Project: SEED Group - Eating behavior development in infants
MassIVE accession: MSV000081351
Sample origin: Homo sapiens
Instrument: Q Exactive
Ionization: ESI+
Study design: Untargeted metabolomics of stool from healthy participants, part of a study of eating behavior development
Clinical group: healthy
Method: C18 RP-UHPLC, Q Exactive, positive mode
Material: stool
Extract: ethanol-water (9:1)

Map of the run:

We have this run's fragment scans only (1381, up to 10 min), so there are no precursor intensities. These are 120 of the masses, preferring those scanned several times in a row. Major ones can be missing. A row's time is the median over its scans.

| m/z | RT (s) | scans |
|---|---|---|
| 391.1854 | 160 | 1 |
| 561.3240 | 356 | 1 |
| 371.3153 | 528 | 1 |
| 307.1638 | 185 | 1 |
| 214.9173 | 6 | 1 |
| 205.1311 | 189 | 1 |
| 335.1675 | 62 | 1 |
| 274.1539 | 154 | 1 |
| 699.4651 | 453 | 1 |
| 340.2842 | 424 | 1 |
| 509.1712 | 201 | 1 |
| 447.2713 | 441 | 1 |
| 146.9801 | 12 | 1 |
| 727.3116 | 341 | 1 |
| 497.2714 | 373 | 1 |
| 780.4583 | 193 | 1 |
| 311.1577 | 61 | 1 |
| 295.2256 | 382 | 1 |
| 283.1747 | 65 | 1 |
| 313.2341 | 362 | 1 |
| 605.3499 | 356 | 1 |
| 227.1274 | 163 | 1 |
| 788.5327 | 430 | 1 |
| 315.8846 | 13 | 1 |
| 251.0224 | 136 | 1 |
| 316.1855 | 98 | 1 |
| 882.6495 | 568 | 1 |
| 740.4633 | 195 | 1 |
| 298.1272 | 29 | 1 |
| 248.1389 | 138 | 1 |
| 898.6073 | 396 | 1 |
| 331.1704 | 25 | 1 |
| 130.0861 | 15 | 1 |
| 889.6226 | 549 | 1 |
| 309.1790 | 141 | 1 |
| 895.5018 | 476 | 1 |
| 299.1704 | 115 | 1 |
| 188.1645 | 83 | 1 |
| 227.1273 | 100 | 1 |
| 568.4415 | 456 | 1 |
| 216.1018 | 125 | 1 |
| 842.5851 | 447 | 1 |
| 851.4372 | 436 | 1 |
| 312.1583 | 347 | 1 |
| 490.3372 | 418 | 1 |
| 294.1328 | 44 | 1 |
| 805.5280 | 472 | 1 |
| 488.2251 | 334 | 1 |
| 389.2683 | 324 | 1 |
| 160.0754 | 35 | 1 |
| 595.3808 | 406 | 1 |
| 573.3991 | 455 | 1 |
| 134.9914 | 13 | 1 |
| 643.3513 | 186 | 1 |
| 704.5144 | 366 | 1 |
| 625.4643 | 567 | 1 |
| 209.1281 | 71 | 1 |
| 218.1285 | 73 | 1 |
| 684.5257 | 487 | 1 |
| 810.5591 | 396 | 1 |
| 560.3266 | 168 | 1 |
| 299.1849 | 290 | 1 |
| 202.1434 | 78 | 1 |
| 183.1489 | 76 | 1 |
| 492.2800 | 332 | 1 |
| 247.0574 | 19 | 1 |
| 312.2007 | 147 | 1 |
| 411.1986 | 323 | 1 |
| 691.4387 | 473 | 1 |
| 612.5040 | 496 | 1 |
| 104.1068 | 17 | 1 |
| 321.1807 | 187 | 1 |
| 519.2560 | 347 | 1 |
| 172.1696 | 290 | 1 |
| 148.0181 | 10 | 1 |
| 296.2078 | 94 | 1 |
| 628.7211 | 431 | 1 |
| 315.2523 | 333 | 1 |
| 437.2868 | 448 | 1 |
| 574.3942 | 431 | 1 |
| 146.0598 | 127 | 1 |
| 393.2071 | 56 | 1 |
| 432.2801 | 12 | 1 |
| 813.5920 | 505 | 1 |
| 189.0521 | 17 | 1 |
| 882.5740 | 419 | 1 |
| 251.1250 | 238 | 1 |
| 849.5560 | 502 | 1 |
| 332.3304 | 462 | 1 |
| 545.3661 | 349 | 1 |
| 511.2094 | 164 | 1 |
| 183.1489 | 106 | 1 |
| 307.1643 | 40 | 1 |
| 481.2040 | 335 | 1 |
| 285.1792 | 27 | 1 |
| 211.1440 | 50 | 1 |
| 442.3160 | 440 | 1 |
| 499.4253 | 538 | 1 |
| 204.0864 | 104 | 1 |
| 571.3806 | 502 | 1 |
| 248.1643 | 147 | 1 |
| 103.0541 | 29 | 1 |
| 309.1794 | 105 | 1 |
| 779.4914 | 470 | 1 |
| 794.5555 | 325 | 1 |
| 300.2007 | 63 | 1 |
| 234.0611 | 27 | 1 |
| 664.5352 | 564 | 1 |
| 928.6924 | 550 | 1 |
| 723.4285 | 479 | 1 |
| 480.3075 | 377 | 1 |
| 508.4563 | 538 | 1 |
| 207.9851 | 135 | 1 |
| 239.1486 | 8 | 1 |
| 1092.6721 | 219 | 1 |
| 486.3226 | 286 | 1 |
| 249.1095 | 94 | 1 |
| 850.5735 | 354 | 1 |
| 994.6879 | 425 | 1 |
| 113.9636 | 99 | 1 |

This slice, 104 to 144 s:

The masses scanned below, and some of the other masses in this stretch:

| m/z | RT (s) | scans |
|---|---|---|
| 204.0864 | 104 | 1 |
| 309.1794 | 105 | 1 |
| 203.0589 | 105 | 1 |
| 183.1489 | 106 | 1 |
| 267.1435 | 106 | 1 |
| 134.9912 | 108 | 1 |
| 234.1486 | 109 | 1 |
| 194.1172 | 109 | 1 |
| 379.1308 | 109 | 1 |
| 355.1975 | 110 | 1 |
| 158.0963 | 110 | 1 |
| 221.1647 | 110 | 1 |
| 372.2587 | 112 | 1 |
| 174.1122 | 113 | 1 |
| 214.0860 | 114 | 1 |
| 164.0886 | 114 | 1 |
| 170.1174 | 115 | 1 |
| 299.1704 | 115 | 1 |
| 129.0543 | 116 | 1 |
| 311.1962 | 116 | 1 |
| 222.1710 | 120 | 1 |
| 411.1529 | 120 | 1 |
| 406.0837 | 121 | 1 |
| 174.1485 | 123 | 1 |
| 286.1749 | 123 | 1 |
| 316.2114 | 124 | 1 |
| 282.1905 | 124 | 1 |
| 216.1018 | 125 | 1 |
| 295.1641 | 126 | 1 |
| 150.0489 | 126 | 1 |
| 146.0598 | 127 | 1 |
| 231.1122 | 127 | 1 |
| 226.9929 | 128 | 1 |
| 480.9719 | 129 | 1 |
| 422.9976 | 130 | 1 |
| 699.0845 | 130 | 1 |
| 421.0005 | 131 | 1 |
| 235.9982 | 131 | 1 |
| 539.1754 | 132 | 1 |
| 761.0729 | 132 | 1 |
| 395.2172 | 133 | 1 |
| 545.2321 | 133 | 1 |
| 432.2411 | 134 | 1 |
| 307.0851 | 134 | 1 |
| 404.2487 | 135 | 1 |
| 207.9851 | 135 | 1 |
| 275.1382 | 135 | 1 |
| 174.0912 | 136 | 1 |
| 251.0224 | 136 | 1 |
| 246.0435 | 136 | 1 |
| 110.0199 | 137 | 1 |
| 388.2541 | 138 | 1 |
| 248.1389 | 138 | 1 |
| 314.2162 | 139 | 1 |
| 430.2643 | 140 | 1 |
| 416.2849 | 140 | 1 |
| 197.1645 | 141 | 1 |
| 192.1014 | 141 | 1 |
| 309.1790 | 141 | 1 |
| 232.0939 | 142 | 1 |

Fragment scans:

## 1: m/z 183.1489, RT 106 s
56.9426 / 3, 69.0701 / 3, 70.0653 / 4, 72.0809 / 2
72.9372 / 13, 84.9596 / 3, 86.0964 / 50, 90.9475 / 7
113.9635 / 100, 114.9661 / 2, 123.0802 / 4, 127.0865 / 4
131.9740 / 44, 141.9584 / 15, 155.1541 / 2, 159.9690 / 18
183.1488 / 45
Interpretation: The ion is C10H19N2O+. This ion alone may not settle the call. Some main peaks are unassigned, so the spectrum may be mixed.

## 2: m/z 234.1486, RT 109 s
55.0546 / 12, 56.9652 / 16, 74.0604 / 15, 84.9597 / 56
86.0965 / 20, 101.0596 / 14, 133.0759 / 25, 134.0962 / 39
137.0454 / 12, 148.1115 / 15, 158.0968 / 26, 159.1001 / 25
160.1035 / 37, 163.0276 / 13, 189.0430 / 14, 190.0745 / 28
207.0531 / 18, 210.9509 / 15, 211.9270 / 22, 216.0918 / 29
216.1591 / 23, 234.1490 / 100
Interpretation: Ion formula probably C14H20NO2+.

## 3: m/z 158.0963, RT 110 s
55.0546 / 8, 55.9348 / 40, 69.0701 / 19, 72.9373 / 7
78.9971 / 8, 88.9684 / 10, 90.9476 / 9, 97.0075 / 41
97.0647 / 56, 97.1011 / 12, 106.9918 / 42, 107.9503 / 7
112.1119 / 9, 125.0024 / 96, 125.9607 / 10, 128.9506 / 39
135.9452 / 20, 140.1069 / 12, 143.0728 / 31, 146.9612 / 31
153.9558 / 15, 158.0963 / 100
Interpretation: Ion formula probably C11H12N+. May be an in-source fragment. Some main peaks are unassigned, so the spectrum may be mixed.

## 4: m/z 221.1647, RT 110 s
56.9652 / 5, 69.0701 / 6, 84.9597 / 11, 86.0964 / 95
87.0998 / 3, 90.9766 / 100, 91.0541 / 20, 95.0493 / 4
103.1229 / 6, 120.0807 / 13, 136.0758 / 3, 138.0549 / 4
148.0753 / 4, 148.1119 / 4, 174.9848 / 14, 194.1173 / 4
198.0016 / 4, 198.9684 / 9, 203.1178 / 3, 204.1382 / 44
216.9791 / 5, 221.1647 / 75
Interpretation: C13H21N2O+; most likely C13H20N2O as [M+H]+. No structure assigned. (p = 0.93).
Annotated peaks:
69.0701: C5H9+
86.0964: C5H12N+
91.0541: C7H7+
95.0493: C6H7O+
103.1229: C5H15N2+
120.0807: C8H10N+
148.0753: C9H10NO+ (loss of C4H11N)
204.1382: C13H18NO+ (loss of NH3)
221.1647: precursor
Chance of each structure for C13H20N2O [M+H]+:
0.22 N-(5-aminopentyl)-2-phenylacetamide, NCCCCCNC(=O)Cc1ccccc1 (in silico)
0.78 other

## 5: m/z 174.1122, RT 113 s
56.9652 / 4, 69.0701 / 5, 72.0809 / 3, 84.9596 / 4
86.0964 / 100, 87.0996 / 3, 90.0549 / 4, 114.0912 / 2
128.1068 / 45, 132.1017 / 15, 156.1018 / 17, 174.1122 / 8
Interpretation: Formula C8H15NO3, ion [M+H]+. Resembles N-acetyl-l-leucine (CC(=O)NC(CC(C)C)C(=O)O) but not peak for peak; possibly an isomer. Alternative with the same formula: N-Acetyl-D-allo-isoleucine (CCC(C)C(N=C(C)O)C(=O)O).
Annotated peaks:
86.0964: C5H12N+ (loss of C3H4O3)
128.1068: C7H14NO+ (loss of CH2O2)
132.1017: C6H14NO2+ (loss of C2H2O)
156.1018: C8H14NO2+ (loss of H2O)
174.1122: precursor

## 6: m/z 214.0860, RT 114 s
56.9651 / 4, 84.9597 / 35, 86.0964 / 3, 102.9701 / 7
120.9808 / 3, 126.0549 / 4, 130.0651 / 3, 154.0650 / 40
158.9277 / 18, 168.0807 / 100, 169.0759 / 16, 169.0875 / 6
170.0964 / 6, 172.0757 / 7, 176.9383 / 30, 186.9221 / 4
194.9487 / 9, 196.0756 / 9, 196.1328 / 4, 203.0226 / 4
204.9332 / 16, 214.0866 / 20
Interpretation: The ion is C13H12NO2+. (p = 0.95).
Annotated peaks:
154.0650: C11H8N+ (loss of C2H4O2)
168.0807: C12H10N+ (loss of CH2O2)
170.0964: C12H12N+ (loss of CO2)
172.0757: C11H10NO+ (loss of C2H2O)
196.0756: C13H10NO+ (loss of H2O)
214.0866: precursor

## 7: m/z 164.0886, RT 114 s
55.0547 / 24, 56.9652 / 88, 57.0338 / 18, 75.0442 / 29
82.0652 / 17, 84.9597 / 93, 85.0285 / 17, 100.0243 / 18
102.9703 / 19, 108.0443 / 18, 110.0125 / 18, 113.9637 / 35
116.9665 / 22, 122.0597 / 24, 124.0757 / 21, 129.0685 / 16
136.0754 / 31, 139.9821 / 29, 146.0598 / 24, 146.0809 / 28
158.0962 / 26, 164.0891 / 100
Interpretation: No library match. No formula scored well.

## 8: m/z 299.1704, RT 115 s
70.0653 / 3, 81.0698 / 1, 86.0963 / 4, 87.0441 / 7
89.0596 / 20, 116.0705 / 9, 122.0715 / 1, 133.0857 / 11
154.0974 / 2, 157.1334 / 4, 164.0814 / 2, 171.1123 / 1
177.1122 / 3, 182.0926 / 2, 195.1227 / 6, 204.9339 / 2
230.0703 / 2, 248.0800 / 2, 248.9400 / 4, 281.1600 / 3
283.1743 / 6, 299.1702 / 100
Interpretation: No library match. Tentative formulas, best first: C13H23N4O4+, score 0.77. Top candidate: [M+H]+ of C13H22N4O4. Assuming C13H23N4O4+: peaks explained: 281.1600 C13H21N4O3+, 182.0926 C8H12N3O2+, 177.1122 C8H17O4+, 171.1123 C8H15N2O2+, 164.0814 C8H10N3O+, 157.1334 C8H17N2O+, 154.0974 C7H12N3O+, 122.0715 C6H8N3+, 116.0705 C5H10NO2+, 89.0596 C4H9O2+, 87.0441 C4H7O2+, 86.0963 C5H12N+, 81.0698 C6H9+, 70.0653 C4H8N+. Losses from the precursor: H2O to 281.1600.

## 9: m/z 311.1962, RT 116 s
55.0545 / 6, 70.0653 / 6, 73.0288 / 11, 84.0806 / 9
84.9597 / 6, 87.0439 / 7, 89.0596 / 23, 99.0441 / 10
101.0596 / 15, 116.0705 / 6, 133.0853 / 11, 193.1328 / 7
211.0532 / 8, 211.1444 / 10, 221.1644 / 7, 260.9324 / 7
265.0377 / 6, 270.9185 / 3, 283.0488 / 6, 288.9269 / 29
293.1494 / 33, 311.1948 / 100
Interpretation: Ion formula probably C16H27N2O4+. This scan alone may not settle the call. (p = 0.76).
Annotated peaks:
55.0545: C4H7+
70.0653: C4H8N+
73.0288: C3H5O2+
84.0806: C5H10N+
87.0439: C4H7O2+
99.0441: C5H7O2+
101.0596: C5H9O2+
116.0705: C5H10NO2+
193.1328: C11H17N2O+
211.1444: C11H19N2O2+
221.1644: C13H21N2O+ (loss of C3H6O3)
311.1948: precursor

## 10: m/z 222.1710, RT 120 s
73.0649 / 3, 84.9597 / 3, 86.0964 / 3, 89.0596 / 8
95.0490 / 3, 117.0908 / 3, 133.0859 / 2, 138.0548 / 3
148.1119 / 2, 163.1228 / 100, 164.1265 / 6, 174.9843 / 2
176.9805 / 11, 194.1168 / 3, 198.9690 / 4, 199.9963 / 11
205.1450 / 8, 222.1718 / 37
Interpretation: Ion formula probably C11H20N5+. (p = 0.56).
Annotated peaks:
163.1228: C10H15N2+ (loss of CH5N3)
205.1450: C11H17N4+ (loss of NH3)
222.1718: precursor

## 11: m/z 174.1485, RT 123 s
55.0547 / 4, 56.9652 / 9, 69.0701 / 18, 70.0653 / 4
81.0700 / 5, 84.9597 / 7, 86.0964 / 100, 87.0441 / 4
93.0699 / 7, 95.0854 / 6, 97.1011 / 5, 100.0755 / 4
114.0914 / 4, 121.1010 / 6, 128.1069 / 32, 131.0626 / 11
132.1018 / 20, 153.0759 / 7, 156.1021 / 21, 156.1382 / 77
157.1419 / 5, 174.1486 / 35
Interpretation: C9H20NO2+; most likely C9H19NO2 as [M+H]+. No structure assigned. (p = 0.82).
Annotated peaks:
55.0547: C4H7+
69.0701: C5H9+
70.0653: C4H8N+
81.0700: C6H9+
86.0964: C5H12N+ (loss of C4H8O2)
87.0441: C4H7O2+ (loss of C5H13N)
93.0699: C7H9+
95.0854: C7H11+
97.1011: C7H13+ (loss of C2H7NO2)
100.0755: C5H10NO+ (loss of C4H10O)
121.1010: C9H13+ (loss of 2 H2O + NH3)
128.1069: C7H14NO+ (loss of C2H6O)
132.1018: C6H14NO2+ (loss of C3H6)
156.1382: C9H18NO+ (loss of H2O)
174.1486: precursor

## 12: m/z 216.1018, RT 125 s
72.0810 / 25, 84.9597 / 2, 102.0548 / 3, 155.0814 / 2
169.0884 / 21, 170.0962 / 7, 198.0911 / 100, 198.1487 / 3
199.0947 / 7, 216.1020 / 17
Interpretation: C13H14NO2+; most likely C13H13NO2 as [M+H]+. No structure assigned. (p = 0.94).
Annotated peaks:
169.0884: C12H11N+•
170.0962: C12H12N+ (loss of CH2O2)
198.0911: C13H12NO+ (loss of H2O)
216.1020: precursor

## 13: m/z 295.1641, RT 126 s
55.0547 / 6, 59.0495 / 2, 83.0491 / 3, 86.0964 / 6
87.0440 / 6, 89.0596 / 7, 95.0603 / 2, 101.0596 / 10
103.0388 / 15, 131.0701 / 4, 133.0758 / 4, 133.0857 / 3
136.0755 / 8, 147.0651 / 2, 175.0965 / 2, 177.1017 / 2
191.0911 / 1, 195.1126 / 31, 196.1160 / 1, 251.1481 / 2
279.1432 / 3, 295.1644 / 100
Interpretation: The ion is C15H23N2O4+. (p = 1.00).
Annotated peaks:
55.0547: C4H7+
59.0495: C3H7O+
83.0491: C5H7O+
86.0964: C5H12N+
87.0440: C4H7O2+
95.0603: C5H7N2+
101.0596: C5H9O2+
103.0388: C4H7O3+
131.0701: C6H11O3+
136.0755: C8H10NO+
147.0651: C6H11O4+
175.0965: C8H15O4+
177.1017: C10H13N2O+
195.1126: C10H15N2O2+
295.1644: precursor

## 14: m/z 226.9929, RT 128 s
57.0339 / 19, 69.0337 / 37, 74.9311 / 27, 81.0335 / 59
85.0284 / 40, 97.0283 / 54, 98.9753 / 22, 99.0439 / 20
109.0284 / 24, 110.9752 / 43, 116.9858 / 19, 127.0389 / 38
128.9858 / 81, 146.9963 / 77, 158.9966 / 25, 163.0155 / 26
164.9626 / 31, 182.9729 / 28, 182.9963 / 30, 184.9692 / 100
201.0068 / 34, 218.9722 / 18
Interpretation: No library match. No formula scored well.

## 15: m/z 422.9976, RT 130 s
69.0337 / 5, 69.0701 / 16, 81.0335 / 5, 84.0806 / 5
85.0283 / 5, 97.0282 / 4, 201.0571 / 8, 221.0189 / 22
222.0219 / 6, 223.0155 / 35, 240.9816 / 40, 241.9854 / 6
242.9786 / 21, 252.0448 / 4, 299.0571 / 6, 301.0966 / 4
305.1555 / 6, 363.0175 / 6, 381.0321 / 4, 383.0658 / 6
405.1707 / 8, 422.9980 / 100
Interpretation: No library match. No formula scored well. By mass alone: 97.0282 C5H5O2+, 85.0283 C4H5O2+, 84.0806 C5H10N+, 81.0335 C5H5O+, 69.0701 C5H9+, 69.0337 C4H5O+.

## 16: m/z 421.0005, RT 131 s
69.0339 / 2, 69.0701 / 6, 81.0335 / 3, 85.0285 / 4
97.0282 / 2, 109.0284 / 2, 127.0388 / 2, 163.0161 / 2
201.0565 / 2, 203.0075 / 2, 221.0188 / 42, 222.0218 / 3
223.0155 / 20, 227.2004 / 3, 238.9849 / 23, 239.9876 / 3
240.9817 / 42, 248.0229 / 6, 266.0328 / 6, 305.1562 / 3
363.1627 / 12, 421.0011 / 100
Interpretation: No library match. No formula scored well. By mass alone: 127.0388 C6H7O3+, 85.0285 C4H5O2+, 81.0335 C5H5O+, 69.0701 C5H9+.

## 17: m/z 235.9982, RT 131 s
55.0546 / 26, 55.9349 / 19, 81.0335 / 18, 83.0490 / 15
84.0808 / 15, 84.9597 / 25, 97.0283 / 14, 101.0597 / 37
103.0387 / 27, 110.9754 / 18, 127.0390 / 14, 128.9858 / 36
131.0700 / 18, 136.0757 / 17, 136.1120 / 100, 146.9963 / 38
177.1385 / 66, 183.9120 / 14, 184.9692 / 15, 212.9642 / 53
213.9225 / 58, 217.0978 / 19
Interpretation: Likely inorganic or metal-containing ion. This scan alone may not settle the call. (p = 0.78)

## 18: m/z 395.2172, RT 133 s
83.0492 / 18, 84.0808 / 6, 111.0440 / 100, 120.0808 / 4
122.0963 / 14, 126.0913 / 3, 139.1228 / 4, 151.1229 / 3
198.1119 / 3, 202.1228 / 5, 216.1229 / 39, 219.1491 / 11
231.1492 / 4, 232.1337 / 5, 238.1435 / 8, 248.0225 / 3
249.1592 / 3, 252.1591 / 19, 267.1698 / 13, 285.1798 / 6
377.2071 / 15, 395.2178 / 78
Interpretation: C20H31N2O6+; most likely C20H30N2O6 as [M+H]+. No structure assigned. (p = 0.89).
Annotated peaks:
83.0492: C5H7O+
84.0808: C5H10N+
111.0440: C6H7O2+
122.0963: C8H12N+
139.1228: C8H15N2+
202.1228: C13H16NO+
216.1229: C10H18NO4+
219.1491: C13H19N2O+
231.1492: C14H19N2O+
232.1337: C14H18NO2+
238.1435: C13H20NO3+
252.1591: C14H22NO3+
267.1698: C14H23N2O3+
285.1798: C14H25N2O4+
377.2071: C20H29N2O5+ (loss of H2O)
395.2178: precursor

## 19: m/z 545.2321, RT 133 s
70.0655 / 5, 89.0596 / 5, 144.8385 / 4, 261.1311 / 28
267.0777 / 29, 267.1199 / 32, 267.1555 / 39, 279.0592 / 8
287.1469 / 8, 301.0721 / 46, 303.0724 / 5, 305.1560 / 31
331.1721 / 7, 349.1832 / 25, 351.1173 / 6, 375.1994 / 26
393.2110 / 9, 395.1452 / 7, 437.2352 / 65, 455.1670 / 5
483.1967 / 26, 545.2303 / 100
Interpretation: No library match. No formula scored well. By mass alone: 89.0596 C4H9O2+, 70.0655 C4H8N+.

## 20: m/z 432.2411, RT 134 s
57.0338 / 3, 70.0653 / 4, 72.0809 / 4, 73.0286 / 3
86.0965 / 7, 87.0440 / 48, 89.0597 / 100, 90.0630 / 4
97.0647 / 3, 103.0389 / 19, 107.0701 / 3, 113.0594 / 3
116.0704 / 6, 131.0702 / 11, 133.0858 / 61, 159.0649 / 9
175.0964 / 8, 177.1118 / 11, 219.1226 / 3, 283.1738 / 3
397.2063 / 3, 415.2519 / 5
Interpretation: Ion formula probably C17H38NO11+. (p = 0.69).
Annotated peaks:
87.0440: C4H7O2+
89.0597: C4H9O2+
103.0389: C4H7O3+
131.0702: C6H11O3+
159.0649: C7H11O4+
175.0964: C8H15O4+
177.1118: C8H17O4+
Chance of each structure for C17H34O11 [M+NH4]+:
0.49 O=C(O)OCCOCCOCCOCCOCCOCCOCCOCCO
0.51 other

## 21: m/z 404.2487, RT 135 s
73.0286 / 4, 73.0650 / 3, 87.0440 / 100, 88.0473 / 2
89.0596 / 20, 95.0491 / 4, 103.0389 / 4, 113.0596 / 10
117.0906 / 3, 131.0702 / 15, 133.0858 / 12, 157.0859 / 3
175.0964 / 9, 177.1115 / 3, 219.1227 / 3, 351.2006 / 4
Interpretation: The ion is C16H38NO10+. This ion alone may not settle the call. (p = 0.93).
Annotated peaks:
73.0286: C3H5O2+
87.0440: C4H7O2+
89.0596: C4H9O2+
113.0596: C6H9O2+
131.0702: C6H11O3+
175.0964: C8H15O4+

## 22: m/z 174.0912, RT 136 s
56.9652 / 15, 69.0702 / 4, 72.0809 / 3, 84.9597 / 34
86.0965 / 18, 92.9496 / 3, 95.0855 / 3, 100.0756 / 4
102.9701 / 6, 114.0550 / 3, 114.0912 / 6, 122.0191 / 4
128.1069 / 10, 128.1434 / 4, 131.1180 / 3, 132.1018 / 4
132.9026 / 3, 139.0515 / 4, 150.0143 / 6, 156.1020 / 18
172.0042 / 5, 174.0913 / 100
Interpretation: Ion formula probably C11H12NO+. This ion alone may not settle the call.

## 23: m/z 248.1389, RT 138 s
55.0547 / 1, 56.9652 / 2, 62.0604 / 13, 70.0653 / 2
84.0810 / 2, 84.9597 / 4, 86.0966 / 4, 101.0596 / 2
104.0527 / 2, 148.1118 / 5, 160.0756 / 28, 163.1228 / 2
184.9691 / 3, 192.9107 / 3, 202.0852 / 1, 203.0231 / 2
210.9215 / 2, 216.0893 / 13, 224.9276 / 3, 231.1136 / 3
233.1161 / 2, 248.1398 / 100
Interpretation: Ion formula probably C13H18N3O2+. (p = 0.83).
Annotated peaks:
55.0547: C4H7+
62.0604: C2H8NO+
70.0653: C4H8N+
84.0810: C5H10N+
86.0966: C5H12N+
101.0596: C5H9O2+
148.1118: C10H14N+
160.0756: C10H10NO+ (loss of C3H8N2O)
163.1228: C10H15N2+ (loss of C3H3NO2)
202.0852: C12H12NO2+ (loss of CH6N2)
216.0893: C12H12N2O2+•
231.1136: C13H15N2O2+ (loss of NH3)
248.1398: precursor

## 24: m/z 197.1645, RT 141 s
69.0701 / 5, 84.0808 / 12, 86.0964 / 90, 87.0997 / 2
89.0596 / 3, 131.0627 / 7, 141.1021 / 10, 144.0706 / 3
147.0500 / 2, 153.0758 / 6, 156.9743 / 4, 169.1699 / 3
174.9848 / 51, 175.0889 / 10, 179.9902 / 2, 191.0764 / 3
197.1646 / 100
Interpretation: The ion is C11H21N2O+. (p = 0.94).
Annotated peaks:
69.0701: C5H9+
84.0808: C5H10N+
86.0964: C5H12N+
141.1021: C7H13N2O+ (loss of C4H8)
197.1646: precursor

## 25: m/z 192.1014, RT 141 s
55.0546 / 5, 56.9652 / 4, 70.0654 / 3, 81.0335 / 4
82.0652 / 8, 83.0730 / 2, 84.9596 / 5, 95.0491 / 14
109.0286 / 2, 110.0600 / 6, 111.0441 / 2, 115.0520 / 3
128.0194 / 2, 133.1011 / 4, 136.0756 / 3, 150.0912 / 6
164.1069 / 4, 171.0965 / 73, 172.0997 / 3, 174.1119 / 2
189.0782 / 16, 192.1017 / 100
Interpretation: Ion formula probably C11H14NO2+.

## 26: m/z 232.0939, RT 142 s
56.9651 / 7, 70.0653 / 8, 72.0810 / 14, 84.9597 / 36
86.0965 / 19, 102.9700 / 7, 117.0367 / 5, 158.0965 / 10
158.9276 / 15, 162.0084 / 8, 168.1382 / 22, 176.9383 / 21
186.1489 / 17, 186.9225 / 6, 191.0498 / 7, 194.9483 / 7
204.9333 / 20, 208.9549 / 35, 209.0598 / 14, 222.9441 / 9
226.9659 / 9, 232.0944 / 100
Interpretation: The ion is C11H15NNaO3+. This ion alone may not settle the call. Some main peaks are unassigned, so the spectrum may be mixed.

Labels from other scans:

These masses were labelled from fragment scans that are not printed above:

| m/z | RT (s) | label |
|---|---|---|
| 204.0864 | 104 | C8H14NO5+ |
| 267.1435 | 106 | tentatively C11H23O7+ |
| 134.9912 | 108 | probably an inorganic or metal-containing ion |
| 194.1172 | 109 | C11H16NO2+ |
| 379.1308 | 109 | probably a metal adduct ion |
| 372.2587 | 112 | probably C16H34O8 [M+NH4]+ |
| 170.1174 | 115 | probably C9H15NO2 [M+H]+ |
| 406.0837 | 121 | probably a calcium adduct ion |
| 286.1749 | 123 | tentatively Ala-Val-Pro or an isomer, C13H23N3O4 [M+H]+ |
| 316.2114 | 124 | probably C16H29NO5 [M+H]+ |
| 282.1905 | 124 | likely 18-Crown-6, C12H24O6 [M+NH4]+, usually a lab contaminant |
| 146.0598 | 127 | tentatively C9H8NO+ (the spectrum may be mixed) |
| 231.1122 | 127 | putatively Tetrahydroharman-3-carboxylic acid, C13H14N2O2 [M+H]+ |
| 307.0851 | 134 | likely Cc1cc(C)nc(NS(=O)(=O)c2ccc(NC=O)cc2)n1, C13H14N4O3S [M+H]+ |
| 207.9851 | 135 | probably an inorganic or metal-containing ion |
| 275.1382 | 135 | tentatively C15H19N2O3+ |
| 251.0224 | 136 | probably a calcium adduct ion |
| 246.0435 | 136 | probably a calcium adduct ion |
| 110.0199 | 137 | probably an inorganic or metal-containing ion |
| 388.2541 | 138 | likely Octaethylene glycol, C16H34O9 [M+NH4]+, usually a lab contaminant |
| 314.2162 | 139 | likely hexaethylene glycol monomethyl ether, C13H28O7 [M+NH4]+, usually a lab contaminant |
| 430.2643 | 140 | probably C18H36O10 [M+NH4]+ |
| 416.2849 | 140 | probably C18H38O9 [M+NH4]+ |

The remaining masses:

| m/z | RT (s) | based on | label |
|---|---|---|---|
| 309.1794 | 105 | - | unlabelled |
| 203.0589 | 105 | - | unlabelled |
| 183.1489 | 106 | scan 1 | probably C10H19N2O+ (the spectrum may be mixed) |
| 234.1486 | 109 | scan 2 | tentatively C14H20NO2+ |
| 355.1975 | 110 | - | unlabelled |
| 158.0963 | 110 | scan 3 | tentatively C11H12N+ (the spectrum may be mixed) |
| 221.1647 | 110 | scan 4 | probably C13H20N2O [M+H]+ |
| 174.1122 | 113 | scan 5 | tentatively N-acetyl-l-leucine or an isomer, C8H15NO3 [M+H]+ |
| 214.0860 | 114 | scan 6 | C13H12NO2+ |
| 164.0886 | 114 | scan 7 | unlabelled |
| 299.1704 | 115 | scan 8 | unlabelled |
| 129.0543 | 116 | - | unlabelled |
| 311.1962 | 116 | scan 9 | tentatively C16H27N2O4+ |
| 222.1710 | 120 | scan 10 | tentatively C11H20N5+ |
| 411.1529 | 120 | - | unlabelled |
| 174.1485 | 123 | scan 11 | probably C9H19NO2 [M+H]+ |
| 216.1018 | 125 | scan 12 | probably C13H13NO2 [M+H]+ |
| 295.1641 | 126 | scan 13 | C15H23N2O4+ |
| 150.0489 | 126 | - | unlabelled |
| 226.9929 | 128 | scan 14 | unlabelled |
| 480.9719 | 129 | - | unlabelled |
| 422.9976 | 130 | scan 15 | unlabelled |
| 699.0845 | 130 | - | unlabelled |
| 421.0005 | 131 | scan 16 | unlabelled |
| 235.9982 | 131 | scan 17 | probably an inorganic or metal-containing ion |
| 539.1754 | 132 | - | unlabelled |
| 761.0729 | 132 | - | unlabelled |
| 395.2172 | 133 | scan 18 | probably C20H30N2O6 [M+H]+ |
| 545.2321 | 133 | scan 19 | unlabelled |
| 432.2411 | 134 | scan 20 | tentatively C17H38NO11+ |
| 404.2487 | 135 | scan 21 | probably C16H38NO10+ |
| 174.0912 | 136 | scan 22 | tentatively C11H12NO+ |
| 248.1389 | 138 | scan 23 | tentatively C13H18N3O2+ |
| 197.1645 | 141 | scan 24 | C11H21N2O+ |
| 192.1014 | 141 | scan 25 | tentatively C11H14NO2+ |
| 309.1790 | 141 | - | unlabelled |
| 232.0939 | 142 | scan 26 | probably C11H15NNaO3+ (the spectrum may be mixed) |